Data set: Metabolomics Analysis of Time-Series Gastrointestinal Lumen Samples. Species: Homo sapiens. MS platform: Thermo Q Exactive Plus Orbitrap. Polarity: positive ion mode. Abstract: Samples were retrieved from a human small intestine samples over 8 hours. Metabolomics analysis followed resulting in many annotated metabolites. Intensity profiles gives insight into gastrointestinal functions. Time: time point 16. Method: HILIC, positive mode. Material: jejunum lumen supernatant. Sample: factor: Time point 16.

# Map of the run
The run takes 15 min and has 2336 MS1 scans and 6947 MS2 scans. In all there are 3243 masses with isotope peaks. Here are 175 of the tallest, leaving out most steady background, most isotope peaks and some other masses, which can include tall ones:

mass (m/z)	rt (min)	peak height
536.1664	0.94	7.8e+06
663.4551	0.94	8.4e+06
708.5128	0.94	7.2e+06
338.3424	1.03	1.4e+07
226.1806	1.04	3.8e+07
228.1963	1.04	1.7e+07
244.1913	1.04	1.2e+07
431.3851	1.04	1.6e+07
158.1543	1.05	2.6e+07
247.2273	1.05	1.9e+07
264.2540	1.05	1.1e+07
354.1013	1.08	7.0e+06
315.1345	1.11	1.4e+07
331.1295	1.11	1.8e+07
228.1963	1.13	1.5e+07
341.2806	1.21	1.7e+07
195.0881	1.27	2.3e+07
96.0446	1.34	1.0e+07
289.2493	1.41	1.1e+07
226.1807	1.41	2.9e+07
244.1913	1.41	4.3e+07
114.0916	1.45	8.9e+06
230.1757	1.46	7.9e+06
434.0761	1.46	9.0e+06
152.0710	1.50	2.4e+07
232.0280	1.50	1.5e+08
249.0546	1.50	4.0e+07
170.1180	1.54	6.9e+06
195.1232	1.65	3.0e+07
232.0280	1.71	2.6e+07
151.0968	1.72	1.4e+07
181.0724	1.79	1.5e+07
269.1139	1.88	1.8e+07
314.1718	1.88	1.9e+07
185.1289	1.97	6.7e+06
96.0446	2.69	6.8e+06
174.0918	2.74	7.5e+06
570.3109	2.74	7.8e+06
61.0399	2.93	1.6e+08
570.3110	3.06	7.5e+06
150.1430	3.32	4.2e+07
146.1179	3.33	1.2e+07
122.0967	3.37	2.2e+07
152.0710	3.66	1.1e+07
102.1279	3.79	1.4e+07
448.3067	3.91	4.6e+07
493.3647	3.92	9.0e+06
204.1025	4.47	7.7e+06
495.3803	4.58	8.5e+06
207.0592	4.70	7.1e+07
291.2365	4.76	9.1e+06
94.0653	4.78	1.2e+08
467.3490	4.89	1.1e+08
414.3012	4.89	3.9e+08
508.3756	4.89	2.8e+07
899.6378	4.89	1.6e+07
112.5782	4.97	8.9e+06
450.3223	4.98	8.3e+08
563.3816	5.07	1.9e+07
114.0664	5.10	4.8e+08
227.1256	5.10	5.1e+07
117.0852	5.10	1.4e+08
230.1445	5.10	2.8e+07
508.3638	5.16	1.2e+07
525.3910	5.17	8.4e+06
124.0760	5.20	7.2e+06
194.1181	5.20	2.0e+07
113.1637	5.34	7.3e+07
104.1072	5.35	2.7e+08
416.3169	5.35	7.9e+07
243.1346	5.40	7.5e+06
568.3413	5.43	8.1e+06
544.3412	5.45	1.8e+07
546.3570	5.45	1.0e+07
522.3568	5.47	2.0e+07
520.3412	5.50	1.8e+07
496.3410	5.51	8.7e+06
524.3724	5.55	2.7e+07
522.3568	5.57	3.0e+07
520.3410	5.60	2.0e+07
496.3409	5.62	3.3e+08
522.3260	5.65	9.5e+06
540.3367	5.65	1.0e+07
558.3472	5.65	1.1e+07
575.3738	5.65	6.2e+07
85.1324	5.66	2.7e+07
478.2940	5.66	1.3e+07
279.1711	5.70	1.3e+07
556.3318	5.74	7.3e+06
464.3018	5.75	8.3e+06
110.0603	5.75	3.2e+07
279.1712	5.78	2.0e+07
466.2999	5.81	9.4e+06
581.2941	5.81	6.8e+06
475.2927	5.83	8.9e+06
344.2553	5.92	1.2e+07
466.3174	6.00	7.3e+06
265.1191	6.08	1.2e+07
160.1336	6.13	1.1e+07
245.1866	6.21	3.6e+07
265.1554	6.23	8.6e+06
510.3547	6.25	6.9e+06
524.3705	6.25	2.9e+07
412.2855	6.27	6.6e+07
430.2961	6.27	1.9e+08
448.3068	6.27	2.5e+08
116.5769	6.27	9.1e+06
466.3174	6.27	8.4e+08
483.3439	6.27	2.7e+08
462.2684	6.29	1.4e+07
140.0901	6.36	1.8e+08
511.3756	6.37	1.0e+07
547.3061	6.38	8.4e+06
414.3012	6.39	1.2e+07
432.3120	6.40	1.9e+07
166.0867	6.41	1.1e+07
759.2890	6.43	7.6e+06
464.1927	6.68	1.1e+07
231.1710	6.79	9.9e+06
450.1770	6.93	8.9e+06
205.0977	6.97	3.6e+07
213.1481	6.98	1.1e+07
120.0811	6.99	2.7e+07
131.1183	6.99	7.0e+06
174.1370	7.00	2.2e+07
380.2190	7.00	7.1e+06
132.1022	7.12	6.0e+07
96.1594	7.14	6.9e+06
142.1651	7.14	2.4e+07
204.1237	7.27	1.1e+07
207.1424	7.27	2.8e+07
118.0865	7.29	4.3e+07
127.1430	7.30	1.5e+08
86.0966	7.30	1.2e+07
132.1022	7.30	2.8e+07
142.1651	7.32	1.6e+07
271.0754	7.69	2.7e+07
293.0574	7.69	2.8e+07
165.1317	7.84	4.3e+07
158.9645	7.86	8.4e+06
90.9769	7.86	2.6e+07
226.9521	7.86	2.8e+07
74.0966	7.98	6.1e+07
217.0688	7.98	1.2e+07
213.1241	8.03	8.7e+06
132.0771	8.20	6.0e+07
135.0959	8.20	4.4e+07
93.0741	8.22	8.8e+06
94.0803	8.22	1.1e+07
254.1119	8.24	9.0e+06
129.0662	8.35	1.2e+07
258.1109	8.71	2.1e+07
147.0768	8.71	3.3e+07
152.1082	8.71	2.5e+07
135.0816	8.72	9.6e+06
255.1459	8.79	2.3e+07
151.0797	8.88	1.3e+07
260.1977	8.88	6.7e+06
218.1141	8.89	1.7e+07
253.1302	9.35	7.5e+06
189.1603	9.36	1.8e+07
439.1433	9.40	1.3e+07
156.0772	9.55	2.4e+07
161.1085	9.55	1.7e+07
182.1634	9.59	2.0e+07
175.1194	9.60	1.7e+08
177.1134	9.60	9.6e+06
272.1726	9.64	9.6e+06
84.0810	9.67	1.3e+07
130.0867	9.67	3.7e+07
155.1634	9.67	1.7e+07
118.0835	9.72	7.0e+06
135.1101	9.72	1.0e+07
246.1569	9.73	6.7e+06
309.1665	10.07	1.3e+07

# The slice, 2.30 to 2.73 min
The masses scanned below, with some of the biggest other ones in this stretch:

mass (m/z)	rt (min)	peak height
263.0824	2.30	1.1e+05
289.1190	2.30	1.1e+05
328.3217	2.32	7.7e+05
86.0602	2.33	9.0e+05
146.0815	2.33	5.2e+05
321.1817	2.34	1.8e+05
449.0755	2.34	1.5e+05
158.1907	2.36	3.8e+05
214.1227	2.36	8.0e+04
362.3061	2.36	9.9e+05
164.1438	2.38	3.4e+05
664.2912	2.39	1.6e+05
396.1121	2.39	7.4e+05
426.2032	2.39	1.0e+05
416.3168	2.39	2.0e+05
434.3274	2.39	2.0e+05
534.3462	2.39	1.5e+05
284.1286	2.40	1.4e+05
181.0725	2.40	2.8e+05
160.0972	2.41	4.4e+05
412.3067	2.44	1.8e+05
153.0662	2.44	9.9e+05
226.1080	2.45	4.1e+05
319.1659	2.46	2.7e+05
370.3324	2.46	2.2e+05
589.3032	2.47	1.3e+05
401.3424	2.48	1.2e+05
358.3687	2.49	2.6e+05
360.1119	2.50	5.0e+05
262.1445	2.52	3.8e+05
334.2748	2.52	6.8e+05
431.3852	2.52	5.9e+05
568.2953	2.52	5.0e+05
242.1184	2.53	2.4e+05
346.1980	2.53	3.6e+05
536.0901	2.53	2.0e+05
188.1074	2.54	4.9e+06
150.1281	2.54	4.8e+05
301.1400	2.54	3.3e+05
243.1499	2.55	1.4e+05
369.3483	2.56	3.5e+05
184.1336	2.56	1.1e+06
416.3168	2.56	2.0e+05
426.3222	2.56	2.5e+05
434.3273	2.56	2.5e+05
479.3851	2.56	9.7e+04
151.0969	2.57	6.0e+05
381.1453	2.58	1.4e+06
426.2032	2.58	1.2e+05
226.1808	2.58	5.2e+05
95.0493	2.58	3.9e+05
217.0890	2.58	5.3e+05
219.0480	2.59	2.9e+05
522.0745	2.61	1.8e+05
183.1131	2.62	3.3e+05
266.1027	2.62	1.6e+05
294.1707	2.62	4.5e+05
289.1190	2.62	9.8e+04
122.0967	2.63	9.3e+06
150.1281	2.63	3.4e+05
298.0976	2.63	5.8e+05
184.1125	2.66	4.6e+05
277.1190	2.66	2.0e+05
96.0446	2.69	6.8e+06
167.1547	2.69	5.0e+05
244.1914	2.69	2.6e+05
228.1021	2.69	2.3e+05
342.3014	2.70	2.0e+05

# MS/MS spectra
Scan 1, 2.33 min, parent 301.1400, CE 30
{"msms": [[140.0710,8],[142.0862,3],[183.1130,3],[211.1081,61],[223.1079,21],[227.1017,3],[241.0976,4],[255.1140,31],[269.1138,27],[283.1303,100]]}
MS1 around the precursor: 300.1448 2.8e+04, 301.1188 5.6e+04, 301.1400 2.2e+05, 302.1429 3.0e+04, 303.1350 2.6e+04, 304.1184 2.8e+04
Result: Ion C13H21N2O6+, likely [M+H]+ of C13H20N2O6; structure open. Confidence 0.93.
Peak formulas, by exact mass: 140.0710 = C7H10NO2+ | 211.1081 = C10H15N2O3+ | 223.1079 = C11H15N2O3+ | 269.1138 = C12H17N2O5+ | 283.1303 = C13H19N2O5+

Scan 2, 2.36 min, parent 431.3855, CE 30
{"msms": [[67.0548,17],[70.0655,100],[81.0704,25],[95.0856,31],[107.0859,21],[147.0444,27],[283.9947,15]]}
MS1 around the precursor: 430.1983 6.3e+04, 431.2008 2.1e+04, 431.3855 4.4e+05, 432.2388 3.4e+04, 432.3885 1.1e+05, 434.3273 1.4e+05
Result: The ion is best explained as C24H51N2O4+.
Peak formulas, by exact mass: 67.0548 = C5H7+ | 70.0655 = C4H8N+ | 81.0704 = C6H9+ | 95.0856 = C7H11+ | 107.0859 = C8H11+

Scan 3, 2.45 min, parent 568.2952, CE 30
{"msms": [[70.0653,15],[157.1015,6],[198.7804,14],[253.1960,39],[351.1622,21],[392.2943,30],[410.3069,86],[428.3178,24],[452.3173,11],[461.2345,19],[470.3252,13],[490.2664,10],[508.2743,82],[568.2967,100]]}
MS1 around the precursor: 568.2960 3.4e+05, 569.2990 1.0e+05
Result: Ion C29H46NO8S+, likely [M+H]+ of C29H45NO8S; structure open. Confidence 0.85. Likely class: Steroids and steroid derivatives.
Peak formulas, by exact mass: 70.0653 = C4H8N+ | 157.1015 = C12H13+ | 253.1960 = C19H25+ | 392.2943 = C24H40O4+• | 410.3069 = C27H40NO2+ | 428.3178 = C27H42NO3+ | 508.2743 = C27H42NO6S+ | 568.2967 = C29H46NO8S+ (precursor)

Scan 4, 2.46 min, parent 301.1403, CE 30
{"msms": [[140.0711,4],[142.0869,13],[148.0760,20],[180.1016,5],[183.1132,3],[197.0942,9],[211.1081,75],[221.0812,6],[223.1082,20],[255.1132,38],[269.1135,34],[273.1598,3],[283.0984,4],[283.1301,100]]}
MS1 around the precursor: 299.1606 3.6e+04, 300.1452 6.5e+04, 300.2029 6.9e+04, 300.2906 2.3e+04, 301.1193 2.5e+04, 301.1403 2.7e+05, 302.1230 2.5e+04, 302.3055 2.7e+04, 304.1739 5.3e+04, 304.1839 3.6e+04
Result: Ion C13H21N2O6+, likely [M+H]+ of C13H20N2O6; structure open. Confidence 0.92.
Peak formulas, by exact mass: 140.0711 = C7H10NO2+ | 142.0869 = C7H12NO2+ | 148.0760 = C9H10NO+ | 180.1016 = C10H14NO2+ | 211.1081 = C10H15N2O3+ | 221.0812 = C12H13O4+ | 223.1082 = C11H15N2O3+ | 269.1135 = C12H17N2O5+ | 283.1301 = C13H19N2O5+

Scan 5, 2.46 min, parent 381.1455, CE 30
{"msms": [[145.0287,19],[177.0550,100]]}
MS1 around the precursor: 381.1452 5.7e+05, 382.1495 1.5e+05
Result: [M+H]+ of C21H20N2O5; best candidate, uncertain: COc1cc(C=CC(=O)NC(Cc2c[nH]c3ccccc23)C(=O)O)ccc1O. Confidence 0.50.
Candidates for C21H20N2O5 [M+H]+, with the chance of each: 0.50 COc1cc(C=CC(=O)NC(Cc2c[nH]c3ccccc23)C(=O)O)ccc1O | 0.04 COc1cc(C=CC(=O)OC(=O)C(N)Cc2c[nH]c3ccccc23)ccc1O (in silico) | 0.46 none of these
Peak formulas, by exact mass: 145.0287 = C9H5O2+ | 177.0550 = C10H9O3+

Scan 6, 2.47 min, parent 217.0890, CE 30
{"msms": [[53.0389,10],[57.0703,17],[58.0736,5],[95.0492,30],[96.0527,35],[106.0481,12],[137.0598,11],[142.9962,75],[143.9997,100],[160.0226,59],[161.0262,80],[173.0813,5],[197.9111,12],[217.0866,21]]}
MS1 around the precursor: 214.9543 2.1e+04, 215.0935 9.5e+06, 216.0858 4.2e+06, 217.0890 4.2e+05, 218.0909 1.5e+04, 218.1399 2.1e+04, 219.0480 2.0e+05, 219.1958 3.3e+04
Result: Likely magnesium adduct ion: MgC4H16N3O4Na+. Confidence 0.55.

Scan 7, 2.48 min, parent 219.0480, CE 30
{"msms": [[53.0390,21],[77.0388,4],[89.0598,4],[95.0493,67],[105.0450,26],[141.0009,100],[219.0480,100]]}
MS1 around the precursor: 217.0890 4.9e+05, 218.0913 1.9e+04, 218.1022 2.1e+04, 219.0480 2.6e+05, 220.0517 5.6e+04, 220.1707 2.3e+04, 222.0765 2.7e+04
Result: Ion C12H11O2S+, likely [M+H]+ of C12H10O2S; structure open. Confidence 1.00.
Candidates for C12H10O2S [M+H]+, with the chance of each: 0.45 Diphenylsulfone, O=S(=O)(c1ccccc1)c1ccccc1 | 0.55 none of these
Peak formulas, by exact mass: 53.0390 = C4H5+ | 95.0493 = C6H7O+ | 141.0009 = C6H5O2S+ | 219.0480 = C12H11O2S+ (precursor)

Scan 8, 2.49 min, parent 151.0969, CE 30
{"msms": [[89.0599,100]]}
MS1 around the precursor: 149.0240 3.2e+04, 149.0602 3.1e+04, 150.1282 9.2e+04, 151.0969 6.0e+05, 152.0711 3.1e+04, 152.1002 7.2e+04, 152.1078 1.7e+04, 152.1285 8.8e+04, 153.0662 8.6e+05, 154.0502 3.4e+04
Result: Ion C6H15O4+, likely [M+H]+ of C6H14O4; structure open. Confidence 0.75.
Candidates for C6H14O4 [M+H]+, with the chance of each: 0.11 Triethylene glycol, OCCOCCOCCO | 0.89 none of these
Peak formulas, by exact mass: 89.0599 = C4H9O2+

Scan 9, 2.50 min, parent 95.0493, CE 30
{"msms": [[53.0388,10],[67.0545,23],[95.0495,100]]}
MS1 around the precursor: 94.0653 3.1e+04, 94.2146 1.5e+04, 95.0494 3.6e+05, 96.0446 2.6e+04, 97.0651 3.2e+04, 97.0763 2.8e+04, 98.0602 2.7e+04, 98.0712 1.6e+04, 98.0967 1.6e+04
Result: Ion C6H7O+, likely [M+H]+ of C6H6O; structure open. Confidence 0.86.
Candidates for C6H6O [M+H]+, with the chance of each: 0.41 Phenol, Oc1ccccc1 | 0.04 bicyclo[2.2.0]hex-5-en-2-one, O=C1CC2C=CC12 | 0.55 none of these
Peak formulas, by exact mass: 53.0388 = C4H5+ | 67.0545 = C5H7+ | 95.0495 = C6H7O+ (precursor)

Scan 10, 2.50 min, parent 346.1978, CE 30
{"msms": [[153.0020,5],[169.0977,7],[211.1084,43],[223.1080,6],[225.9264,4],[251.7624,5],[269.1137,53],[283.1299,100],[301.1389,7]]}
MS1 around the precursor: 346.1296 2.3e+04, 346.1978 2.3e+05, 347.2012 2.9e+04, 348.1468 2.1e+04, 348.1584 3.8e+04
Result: Ranked ion formulas (unconfirmed): C15H28N3O6+, score 0.62. If right, neutral C15H27N3O6, [M+H]+. Under C15H28N3O6+: peaks explained: 283.1299 C13H19N2O5+, 269.1137 C12H17N2O5+, 211.1084 C10H15N2O3+, 169.0977 C8H13N2O2+. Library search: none.

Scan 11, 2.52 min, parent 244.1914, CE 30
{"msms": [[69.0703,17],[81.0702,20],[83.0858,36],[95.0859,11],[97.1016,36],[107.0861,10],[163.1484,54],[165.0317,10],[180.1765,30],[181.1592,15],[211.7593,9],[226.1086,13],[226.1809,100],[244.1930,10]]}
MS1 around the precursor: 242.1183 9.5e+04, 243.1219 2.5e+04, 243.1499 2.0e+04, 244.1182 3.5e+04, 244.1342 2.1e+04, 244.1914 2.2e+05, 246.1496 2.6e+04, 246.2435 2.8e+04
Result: Ion C13H26NO3+, likely [M+H]+ of C13H25NO3; structure open. Confidence 0.95. Likely class: Fatty Acyls.
Candidates for C13H25NO3 [M+H]+, with the chance of each: 0.16 12-formamidododecanoic acid, O=CNCCCCCCCCCCCC(=O)O | 0.09 N-Undecanoylglycine, CCCCCCCCCCC(=O)NCC(=O)O | 0.03 13-amino-13-oxotridecanoic acid, NC(=O)CCCCCCCCCCCC(=O)O (in silico) | 0.72 none of these
Peak formulas, by exact mass: 69.0703 = C5H9+ | 81.0702 = C6H9+ | 83.0858 = C6H11+ | 95.0859 = C7H11+ | 97.1016 = C7H13+ | 107.0861 = C8H11+ | 163.1484 = C12H19+ | 181.1592 = C12H21O+ | 226.1809 = C13H24NO2+ | 244.1930 = C13H26NO3+ (precursor)

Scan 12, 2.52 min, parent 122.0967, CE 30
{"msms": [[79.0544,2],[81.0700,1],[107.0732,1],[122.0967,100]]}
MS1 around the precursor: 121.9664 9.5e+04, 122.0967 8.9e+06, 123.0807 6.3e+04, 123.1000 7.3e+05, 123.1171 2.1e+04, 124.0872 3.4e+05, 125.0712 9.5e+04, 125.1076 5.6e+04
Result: Ion formula C8H12N+; adduct and structure open. Confidence 1.00.
Peak formulas, by exact mass: 79.0544 = C6H7+ | 81.0700 = C6H9+ | 107.0732 = C7H9N+• | 122.0967 = C8H12N+ (precursor)

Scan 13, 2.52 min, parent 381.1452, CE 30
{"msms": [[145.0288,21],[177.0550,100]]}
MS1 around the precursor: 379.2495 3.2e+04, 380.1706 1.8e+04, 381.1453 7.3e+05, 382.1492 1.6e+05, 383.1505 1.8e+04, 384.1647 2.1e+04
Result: [M+H]+ of C21H20N2O5; best candidate, uncertain: COc1cc(C=CC(=O)NC(Cc2c[nH]c3ccccc23)C(=O)O)ccc1O. Confidence 0.50.
Candidates for C21H20N2O5 [M+H]+, with the chance of each: 0.50 COc1cc(C=CC(=O)NC(Cc2c[nH]c3ccccc23)C(=O)O)ccc1O | 0.04 COc1cc(C=CC(=O)OC(=O)C(N)Cc2c[nH]c3ccccc23)ccc1O (in silico) | 0.46 none of these
Peak formulas, by exact mass: 145.0288 = C9H5O2+ | 177.0550 = C10H9O3+

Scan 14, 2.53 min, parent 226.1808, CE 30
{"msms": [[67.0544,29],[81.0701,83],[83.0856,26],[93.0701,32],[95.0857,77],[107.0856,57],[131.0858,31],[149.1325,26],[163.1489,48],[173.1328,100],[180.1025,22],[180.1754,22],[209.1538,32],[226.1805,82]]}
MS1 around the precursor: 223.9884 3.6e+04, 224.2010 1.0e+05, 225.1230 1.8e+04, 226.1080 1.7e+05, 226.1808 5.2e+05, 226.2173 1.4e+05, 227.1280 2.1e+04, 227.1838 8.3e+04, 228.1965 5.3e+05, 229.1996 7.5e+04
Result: Ion formula C13H24NO2+; adduct and structure open. Confidence 0.99.
Peak formulas, by exact mass: 67.0544 = C5H7+ | 81.0701 = C6H9+ | 83.0856 = C6H11+ | 93.0701 = C7H9+ | 95.0857 = C7H11+ | 107.0856 = C8H11+ | 131.0858 = C10H11+ | 149.1325 = C11H17+ | 163.1489 = C12H19+ | 173.1328 = C13H17+ | 180.1754 = C12H22N+ | 209.1538 = C13H21O2+ | 226.1805 = C13H24NO2+ (precursor)

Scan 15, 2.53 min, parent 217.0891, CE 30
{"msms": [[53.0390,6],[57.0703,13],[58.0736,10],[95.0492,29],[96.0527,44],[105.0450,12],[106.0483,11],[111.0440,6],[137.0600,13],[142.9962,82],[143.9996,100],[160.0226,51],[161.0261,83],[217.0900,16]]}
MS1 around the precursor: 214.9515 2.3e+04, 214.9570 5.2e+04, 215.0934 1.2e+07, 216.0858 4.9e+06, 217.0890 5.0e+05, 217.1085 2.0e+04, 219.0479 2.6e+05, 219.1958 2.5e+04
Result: Likely magnesium adduct ion: MgC4H16N3O4Na+. Confidence 0.55.

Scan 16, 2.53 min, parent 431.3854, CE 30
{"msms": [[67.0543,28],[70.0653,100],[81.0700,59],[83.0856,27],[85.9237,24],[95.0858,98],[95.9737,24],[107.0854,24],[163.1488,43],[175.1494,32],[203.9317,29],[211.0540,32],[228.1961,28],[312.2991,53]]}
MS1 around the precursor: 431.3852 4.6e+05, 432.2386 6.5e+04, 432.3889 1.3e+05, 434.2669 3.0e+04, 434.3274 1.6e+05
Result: Ranked ion formulas (unconfirmed): C24H51N2O4+, score 0.65. Under C24H51N2O4+: assigned ions: 228.1961 C13H26NO2+, 175.1494 C13H19+, 163.1488 C12H19+, 107.0854 C8H11+, 95.0858 C7H11+, 83.0856 C6H11+, 81.0700 C6H9+, 70.0653 C4H8N+, 67.0543 C5H7+. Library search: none.

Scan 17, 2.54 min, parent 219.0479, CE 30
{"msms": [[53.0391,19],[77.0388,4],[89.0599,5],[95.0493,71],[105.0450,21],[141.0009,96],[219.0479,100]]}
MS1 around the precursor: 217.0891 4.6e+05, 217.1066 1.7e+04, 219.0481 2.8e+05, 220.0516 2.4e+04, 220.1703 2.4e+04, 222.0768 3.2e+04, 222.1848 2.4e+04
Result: Ion C12H11O2S+, likely [M+H]+ of C12H10O2S; structure open. Confidence 1.00. Likely class: Benzene and substituted derivatives.
Candidates for C12H10O2S [M+H]+, with the chance of each: 0.45 Diphenylsulfone, O=S(=O)(c1ccccc1)c1ccccc1 | 0.55 none of these
Peak formulas, by exact mass: 53.0391 = C4H5+ | 77.0388 = C6H5+ | 95.0493 = C6H7O+ | 141.0009 = C6H5O2S+ | 219.0479 = C12H11O2S+ (precursor)

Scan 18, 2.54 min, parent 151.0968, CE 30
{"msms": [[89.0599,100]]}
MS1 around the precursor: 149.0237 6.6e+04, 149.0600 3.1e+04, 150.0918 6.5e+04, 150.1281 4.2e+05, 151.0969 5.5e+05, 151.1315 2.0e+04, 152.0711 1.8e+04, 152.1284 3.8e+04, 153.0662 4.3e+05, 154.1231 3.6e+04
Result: Ion C6H15O4+, likely [M+H]+ of C6H14O4; structure open. Confidence 0.83.
Candidates for C6H14O4 [M+H]+, with the chance of each: 0.41 Triethylene glycol, OCCOCCOCCO | 0.59 none of these
Peak formulas, by exact mass: 89.0599 = C4H9O2+

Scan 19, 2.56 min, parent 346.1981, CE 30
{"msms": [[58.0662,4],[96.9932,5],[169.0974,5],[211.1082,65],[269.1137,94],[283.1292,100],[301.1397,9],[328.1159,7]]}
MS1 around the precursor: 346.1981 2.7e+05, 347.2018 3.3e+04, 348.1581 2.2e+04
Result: Ranked ion formulas (unconfirmed): C15H28N3O6+, score 0.89. If right, neutral C15H27N3O6, [M+H]+. Under C15H28N3O6+: fragments: 301.1397 C13H21N2O6+, 283.1292 C13H19N2O5+, 269.1137 C12H17N2O5+, 211.1082 C10H15N2O3+, 169.0974 C8H13N2O2+, 96.9932 C4HO3+, 58.0662 C3H8N+. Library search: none.

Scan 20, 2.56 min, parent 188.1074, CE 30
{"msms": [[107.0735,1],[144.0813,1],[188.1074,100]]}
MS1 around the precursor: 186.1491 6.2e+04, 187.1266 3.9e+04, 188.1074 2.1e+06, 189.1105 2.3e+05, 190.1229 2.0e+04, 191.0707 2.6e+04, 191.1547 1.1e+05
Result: Ion C12H14NO+, likely [M+H]+ of C12H13NO; structure open. Confidence 0.77.
Peak formulas, by exact mass: 107.0735 = C7H9N+• | 144.0813 = C10H10N+ | 188.1074 = C12H14NO+ (precursor)

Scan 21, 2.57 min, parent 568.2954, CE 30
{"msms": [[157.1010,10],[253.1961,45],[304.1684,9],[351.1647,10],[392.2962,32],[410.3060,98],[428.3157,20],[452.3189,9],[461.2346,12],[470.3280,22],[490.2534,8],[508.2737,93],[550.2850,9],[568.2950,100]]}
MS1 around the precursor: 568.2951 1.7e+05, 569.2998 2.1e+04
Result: Ion C29H46NO8S+, likely [M+H]+ of C29H45NO8S; structure open. Confidence 0.85. Likely class: Steroids and steroid derivatives.
Peak formulas, by exact mass: 157.1010 = C12H13+ | 253.1961 = C19H25+ | 392.2962 = C27H38NO+ | 410.3060 = C27H40NO2+ | 470.3280 = C29H44NO4+ | 508.2737 = C27H42NO6S+ | 550.2850 = C29H44NO7S+ | 568.2950 = C29H46NO8S+ (precursor)

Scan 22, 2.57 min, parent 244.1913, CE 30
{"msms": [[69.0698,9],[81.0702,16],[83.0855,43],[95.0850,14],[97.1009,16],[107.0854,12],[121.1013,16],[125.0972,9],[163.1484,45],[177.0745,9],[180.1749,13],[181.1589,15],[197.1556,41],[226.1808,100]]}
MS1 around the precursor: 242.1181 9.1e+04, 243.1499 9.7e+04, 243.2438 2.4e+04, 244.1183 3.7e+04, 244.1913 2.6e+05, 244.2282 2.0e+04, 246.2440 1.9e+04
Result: Ion C13H26NO3+, likely [M+H]+ of C13H25NO3; structure open. Confidence 0.94. Likely class: Fatty Acyls.
Candidates for C13H25NO3 [M+H]+, with the chance of each: 0.16 12-formamidododecanoic acid, O=CNCCCCCCCCCCCC(=O)O | 0.09 N-Undecanoylglycine, CCCCCCCCCCC(=O)NCC(=O)O | 0.03 13-amino-13-oxotridecanoic acid, NC(=O)CCCCCCCCCCCC(=O)O (in silico) | 0.72 none of these
Peak formulas, by exact mass: 69.0698 = C5H9+ | 81.0702 = C6H9+ | 83.0855 = C6H11+ | 95.0850 = C7H11+ | 97.1009 = C7H13+ | 107.0854 = C8H11+ | 121.1013 = C9H13+ | 125.0972 = C8H13O+ | 163.1484 = C12H19+ | 180.1749 = C12H22N+ | 181.1589 = C12H21O+ | 226.1808 = C13H24NO2+

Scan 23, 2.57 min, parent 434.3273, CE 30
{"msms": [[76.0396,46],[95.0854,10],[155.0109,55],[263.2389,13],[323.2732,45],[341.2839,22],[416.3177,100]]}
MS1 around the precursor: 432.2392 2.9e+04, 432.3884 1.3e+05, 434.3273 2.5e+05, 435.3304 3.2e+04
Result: [M+H]+ of C26H43NO4: Glycolithocholic acid, CC(CCC(=O)NCC(=O)O)C1CCC2C3CCC4CC(O)CCC4(C)C3CCC12C, or an isomer much like it. Confidence 0.96. Likely class: Steroids and steroid derivatives.
Candidates for C26H43NO4 [M+H]+, with the chance of each: 0.38 Glycolithocholic acid, CC(CCC(=O)NCC(=O)O)C1CCC2C3CCC4CC(O)CCC4(C)C3CCC12C | 0.03 CC(CC(O)C(=O)NCC(=O)O)C1CCC2C3CCC4CCCCC4(C)C3CCC12C | 0.59 none of these
Peak formulas, by exact mass: 76.0396 = C2H6NO2+ | 95.0854 = C7H11+ | 323.2732 = C24H35+ | 341.2839 = C24H37O+ | 416.3177 = C26H42NO3+

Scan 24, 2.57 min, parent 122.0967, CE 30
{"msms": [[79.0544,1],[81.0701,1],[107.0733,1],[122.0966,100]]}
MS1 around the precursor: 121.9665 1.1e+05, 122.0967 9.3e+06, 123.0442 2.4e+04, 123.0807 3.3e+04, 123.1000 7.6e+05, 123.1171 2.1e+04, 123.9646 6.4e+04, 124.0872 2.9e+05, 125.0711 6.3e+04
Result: Ion formula C8H12N+; adduct and structure open. Confidence 1.00.
Peak formulas, by exact mass: 79.0544 = C6H7+ | 81.0701 = C6H9+ | 107.0733 = C7H9N+• | 122.0966 = C8H12N+ (precursor)

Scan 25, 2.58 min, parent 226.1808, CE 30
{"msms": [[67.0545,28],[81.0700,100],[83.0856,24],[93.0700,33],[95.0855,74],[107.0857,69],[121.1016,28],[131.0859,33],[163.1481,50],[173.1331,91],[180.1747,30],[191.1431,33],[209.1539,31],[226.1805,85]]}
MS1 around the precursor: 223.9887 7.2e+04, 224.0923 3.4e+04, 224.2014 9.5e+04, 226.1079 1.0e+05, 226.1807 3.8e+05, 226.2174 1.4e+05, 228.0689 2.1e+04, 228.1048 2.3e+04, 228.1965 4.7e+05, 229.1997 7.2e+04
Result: Ion formula C13H24NO2+; adduct and structure open. Confidence 0.99.
Peak formulas, by exact mass: 67.0545 = C5H7+ | 81.0700 = C6H9+ | 83.0856 = C6H11+ | 93.0700 = C7H9+ | 95.0855 = C7H11+ | 107.0857 = C8H11+ | 121.1016 = C9H13+ | 131.0859 = C10H11+ | 163.1481 = C12H19+ | 173.1331 = C13H17+ | 180.1747 = C12H22N+ | 191.1431 = C13H19O+ | 209.1539 = C13H21O2+ | 226.1805 = C13H24NO2+ (precursor)

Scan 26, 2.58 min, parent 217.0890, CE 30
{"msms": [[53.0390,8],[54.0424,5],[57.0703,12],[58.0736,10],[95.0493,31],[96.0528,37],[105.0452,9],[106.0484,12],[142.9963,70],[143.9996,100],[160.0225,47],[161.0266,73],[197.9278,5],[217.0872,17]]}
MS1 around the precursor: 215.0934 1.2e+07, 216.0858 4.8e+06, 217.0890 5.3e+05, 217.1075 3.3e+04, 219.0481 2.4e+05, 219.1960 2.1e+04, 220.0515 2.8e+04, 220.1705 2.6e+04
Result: Likely magnesium adduct ion: MgC4H16N3O4Na+. Confidence 0.55.

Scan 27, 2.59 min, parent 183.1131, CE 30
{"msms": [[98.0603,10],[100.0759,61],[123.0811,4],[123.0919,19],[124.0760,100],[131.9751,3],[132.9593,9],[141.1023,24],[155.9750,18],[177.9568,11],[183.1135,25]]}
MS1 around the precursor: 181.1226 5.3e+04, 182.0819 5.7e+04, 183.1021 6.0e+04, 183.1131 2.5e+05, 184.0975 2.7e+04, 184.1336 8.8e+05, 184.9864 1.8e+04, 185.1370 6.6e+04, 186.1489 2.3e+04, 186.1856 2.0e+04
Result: Ion formula C9H15N2O2+; adduct and structure open. Confidence 0.97.
Candidates for C9H14N2O2 [M+H]+, with the chance of each: 0.09 CC(=O)NCCCN1CC=CC1=O (in silico) | 0.04 CC#CC(=O)NCCCNC(C)=O (in silico) | 0.87 none of these
Peak formulas, by exact mass: 98.0603 = C5H8NO+ | 100.0759 = C5H10NO+ | 123.0811 = C8H11O+ | 123.0919 = C7H11N2+ | 124.0760 = C7H10NO+ | 141.1023 = C7H13N2O+ | 183.1135 = C9H15N2O2+ (precursor)

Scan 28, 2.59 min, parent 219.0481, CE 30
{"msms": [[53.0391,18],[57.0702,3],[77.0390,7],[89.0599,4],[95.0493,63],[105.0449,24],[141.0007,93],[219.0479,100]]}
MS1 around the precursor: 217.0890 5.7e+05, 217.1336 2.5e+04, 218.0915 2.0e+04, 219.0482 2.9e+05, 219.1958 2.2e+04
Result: Ion formula C12H11O2S+; adduct and structure open. Confidence 1.00. Likely class: Benzene and substituted derivatives.
Peak formulas, by exact mass: 53.0391 = C4H5+ | 77.0390 = C6H5+ | 95.0493 = C6H7O+ | 141.0007 = C6H5O2S+ | 219.0479 = C12H11O2S+ (precursor)

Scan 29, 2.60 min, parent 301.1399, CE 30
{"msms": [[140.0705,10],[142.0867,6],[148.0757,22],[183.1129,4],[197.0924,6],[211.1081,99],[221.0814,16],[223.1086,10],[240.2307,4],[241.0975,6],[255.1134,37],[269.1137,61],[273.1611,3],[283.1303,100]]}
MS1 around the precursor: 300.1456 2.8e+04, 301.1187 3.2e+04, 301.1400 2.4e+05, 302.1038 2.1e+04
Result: Ion C13H21N2O6+, likely [M+H]+ of C13H20N2O6; structure open. Confidence 0.92.
Peak formulas, by exact mass: 140.0705 = C7H10NO2+ | 142.0867 = C7H12NO2+ | 148.0757 = C9H10NO+ | 197.0924 = C9H13N2O3+ | 211.1081 = C10H15N2O3+ | 221.0814 = C12H13O4+ | 223.1086 = C11H15N2O3+ | 269.1137 = C12H17N2O5+ | 283.1303 = C13H19N2O5+

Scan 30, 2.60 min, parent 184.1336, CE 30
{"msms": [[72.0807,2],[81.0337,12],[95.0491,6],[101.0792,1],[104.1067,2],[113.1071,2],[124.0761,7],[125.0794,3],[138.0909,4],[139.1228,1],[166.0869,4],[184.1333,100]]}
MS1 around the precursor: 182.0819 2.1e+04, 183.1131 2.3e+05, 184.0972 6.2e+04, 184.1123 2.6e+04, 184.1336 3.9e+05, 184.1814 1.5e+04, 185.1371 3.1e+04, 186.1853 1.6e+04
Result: Ion formula C10H18NO2+; adduct and structure open. Confidence 0.98.
Peak formulas, by exact mass: 72.0807 = C4H10N+ | 81.0337 = C5H5O+ | 95.0491 = C6H7O+ | 104.1067 = C5H14NO+ | 124.0761 = C7H10NO+ | 138.0909 = C8H12NO+ | 184.1333 = C10H18NO2+ (precursor)

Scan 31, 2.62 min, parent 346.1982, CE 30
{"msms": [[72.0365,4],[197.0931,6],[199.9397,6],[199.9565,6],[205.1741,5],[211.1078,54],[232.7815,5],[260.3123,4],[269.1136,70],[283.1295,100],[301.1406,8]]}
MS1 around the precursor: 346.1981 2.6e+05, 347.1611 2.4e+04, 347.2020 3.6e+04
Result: Formula only (level 4): C15H27N3O6, [M+H]+.
Peak formulas, by exact mass: 197.0931 = C9H13N2O3+ | 211.1078 = C10H15N2O3+ | 269.1136 = C12H17N2O5+ | 283.1295 = C13H19N2O5+ | 301.1406 = C13H21N2O6+

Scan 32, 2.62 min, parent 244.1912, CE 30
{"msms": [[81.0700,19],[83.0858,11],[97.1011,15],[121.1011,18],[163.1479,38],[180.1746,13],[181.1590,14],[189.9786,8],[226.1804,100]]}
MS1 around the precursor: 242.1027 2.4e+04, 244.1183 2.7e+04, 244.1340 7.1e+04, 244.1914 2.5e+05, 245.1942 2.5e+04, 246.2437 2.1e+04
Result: Ion C13H26NO3+, likely [M+H]+ of C13H25NO3; structure open. Confidence 0.94. Likely class: Fatty Acyls.
Candidates for C13H25NO3 [M+H]+, with the chance of each: 0.21 13-amino-13-oxotridecanoic acid, NC(=O)CCCCCCCCCCCC(=O)O (in silico) | 0.79 none of these
Peak formulas, by exact mass: 81.0700 = C6H9+ | 83.0858 = C6H11+ | 97.1011 = C7H13+ | 121.1011 = C9H13+ | 163.1479 = C12H19+ | 180.1746 = C12H22N+ | 181.1590 = C12H21O+ | 226.1804 = C13H24NO2+

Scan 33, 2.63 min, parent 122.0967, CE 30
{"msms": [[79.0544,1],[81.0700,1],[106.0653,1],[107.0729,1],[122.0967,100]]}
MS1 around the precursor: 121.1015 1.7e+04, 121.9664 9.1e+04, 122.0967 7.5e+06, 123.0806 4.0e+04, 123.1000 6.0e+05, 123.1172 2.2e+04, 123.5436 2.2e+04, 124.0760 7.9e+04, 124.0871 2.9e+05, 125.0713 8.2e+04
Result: Ion formula C8H12N+; adduct and structure open. Confidence 1.00.
Peak formulas, by exact mass: 79.0544 = C6H7+ | 81.0700 = C6H9+ | 106.0653 = C7H8N+ | 107.0729 = C7H9N+• | 122.0967 = C8H12N+ (precursor)

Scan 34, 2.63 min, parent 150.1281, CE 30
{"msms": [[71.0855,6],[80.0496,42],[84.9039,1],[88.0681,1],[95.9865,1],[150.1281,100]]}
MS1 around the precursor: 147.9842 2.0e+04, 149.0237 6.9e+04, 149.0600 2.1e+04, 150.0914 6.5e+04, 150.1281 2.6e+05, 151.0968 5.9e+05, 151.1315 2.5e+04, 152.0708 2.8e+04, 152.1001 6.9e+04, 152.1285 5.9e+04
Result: Ion formula C10H16N+; adduct and structure open. Confidence 0.99.
Peak formulas, by exact mass: 71.0855 = C5H11+ | 80.0496 = C5H6N+ | 150.1281 = C10H16N+ (precursor)

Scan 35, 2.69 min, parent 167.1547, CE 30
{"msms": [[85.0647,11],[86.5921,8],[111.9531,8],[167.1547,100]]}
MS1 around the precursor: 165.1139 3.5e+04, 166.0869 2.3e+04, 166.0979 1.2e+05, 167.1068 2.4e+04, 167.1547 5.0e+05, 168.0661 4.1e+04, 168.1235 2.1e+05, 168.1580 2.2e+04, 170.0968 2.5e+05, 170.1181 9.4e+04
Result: Ion formula C10H19N2+; adduct and structure open. Another ion of the same compound would help confirm this.

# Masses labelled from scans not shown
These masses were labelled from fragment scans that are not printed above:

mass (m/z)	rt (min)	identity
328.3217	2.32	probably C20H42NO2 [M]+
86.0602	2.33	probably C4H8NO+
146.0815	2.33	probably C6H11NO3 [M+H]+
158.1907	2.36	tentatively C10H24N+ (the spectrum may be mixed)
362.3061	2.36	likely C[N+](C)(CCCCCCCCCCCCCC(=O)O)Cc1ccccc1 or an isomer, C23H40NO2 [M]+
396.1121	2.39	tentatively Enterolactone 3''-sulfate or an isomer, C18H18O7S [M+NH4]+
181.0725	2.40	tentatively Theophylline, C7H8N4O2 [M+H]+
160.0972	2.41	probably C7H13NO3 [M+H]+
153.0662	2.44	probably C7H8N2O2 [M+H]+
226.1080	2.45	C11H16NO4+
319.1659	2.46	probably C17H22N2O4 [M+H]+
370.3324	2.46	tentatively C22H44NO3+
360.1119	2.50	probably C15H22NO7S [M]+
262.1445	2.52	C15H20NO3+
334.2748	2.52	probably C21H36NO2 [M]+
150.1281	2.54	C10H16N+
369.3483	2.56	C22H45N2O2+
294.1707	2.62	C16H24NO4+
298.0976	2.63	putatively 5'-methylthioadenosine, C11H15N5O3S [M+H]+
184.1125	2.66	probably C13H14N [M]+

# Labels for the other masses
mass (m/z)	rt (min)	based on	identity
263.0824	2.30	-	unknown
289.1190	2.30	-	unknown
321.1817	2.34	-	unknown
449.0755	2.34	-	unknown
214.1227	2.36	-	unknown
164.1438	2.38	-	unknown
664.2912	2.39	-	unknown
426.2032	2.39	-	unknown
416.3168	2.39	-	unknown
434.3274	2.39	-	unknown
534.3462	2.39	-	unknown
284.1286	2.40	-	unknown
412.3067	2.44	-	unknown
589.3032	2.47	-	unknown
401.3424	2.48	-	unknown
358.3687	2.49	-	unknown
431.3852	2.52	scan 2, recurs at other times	C24H51N2O4+ (perhaps background, or a peak's tail)
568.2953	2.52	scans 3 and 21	probably C29H45NO8S [M+H]+
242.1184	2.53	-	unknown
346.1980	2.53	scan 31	probably C15H27N3O6 [M+H]+
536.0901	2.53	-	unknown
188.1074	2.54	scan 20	probably C12H13NO [M+H]+
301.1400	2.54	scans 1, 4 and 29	probably C13H20N2O6 [M+H]+
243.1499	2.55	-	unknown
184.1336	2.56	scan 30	C10H18NO2+
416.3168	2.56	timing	probably [M+H-H2O]+ of the molecule that gives 434.3273 (Glycolithocholic acid or an isomer)
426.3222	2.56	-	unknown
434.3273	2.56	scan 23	Glycolithocholic acid or an isomer, C26H43NO4 [M+H]+
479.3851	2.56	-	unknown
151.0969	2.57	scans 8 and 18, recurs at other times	probably C6H14O4 [M+H]+ (perhaps background, or a peak's tail)
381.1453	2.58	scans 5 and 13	tentatively COc1cc(C=CC(=O)NC(Cc2c[nH]c3ccccc23)C(=O)O)ccc1O, C21H20N2O5 [M+H]+
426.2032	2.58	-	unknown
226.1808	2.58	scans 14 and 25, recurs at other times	C13H24NO2+ (perhaps background, or a peak's tail)
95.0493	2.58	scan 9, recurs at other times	probably C6H6O [M+H]+ (perhaps background, or a peak's tail)
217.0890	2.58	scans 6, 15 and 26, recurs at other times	probably a magnesium adduct ion (perhaps background, or a peak's tail)
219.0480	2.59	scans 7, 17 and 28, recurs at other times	probably C12H10O2S [M+H]+ (perhaps background, or a peak's tail)
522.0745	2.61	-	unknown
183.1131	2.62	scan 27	C9H15N2O2+
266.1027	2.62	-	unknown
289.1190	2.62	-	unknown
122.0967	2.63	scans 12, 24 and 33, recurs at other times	C8H12N+ (perhaps background, or a peak's tail)
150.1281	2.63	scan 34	C10H16N+
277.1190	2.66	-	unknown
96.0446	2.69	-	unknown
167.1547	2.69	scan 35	probably C10H19N2+
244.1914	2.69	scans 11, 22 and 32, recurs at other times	probably C13H25NO3 [M+H]+ (perhaps background, or a peak's tail)
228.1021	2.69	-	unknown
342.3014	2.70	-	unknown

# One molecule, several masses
- At 2.56 min, 2 masses probably come from one molecule, Glycolithocholic acid or an isomer (C26H43NO4): 434.3273 [M+H]+ and 416.3168 [M+H-H2O]+.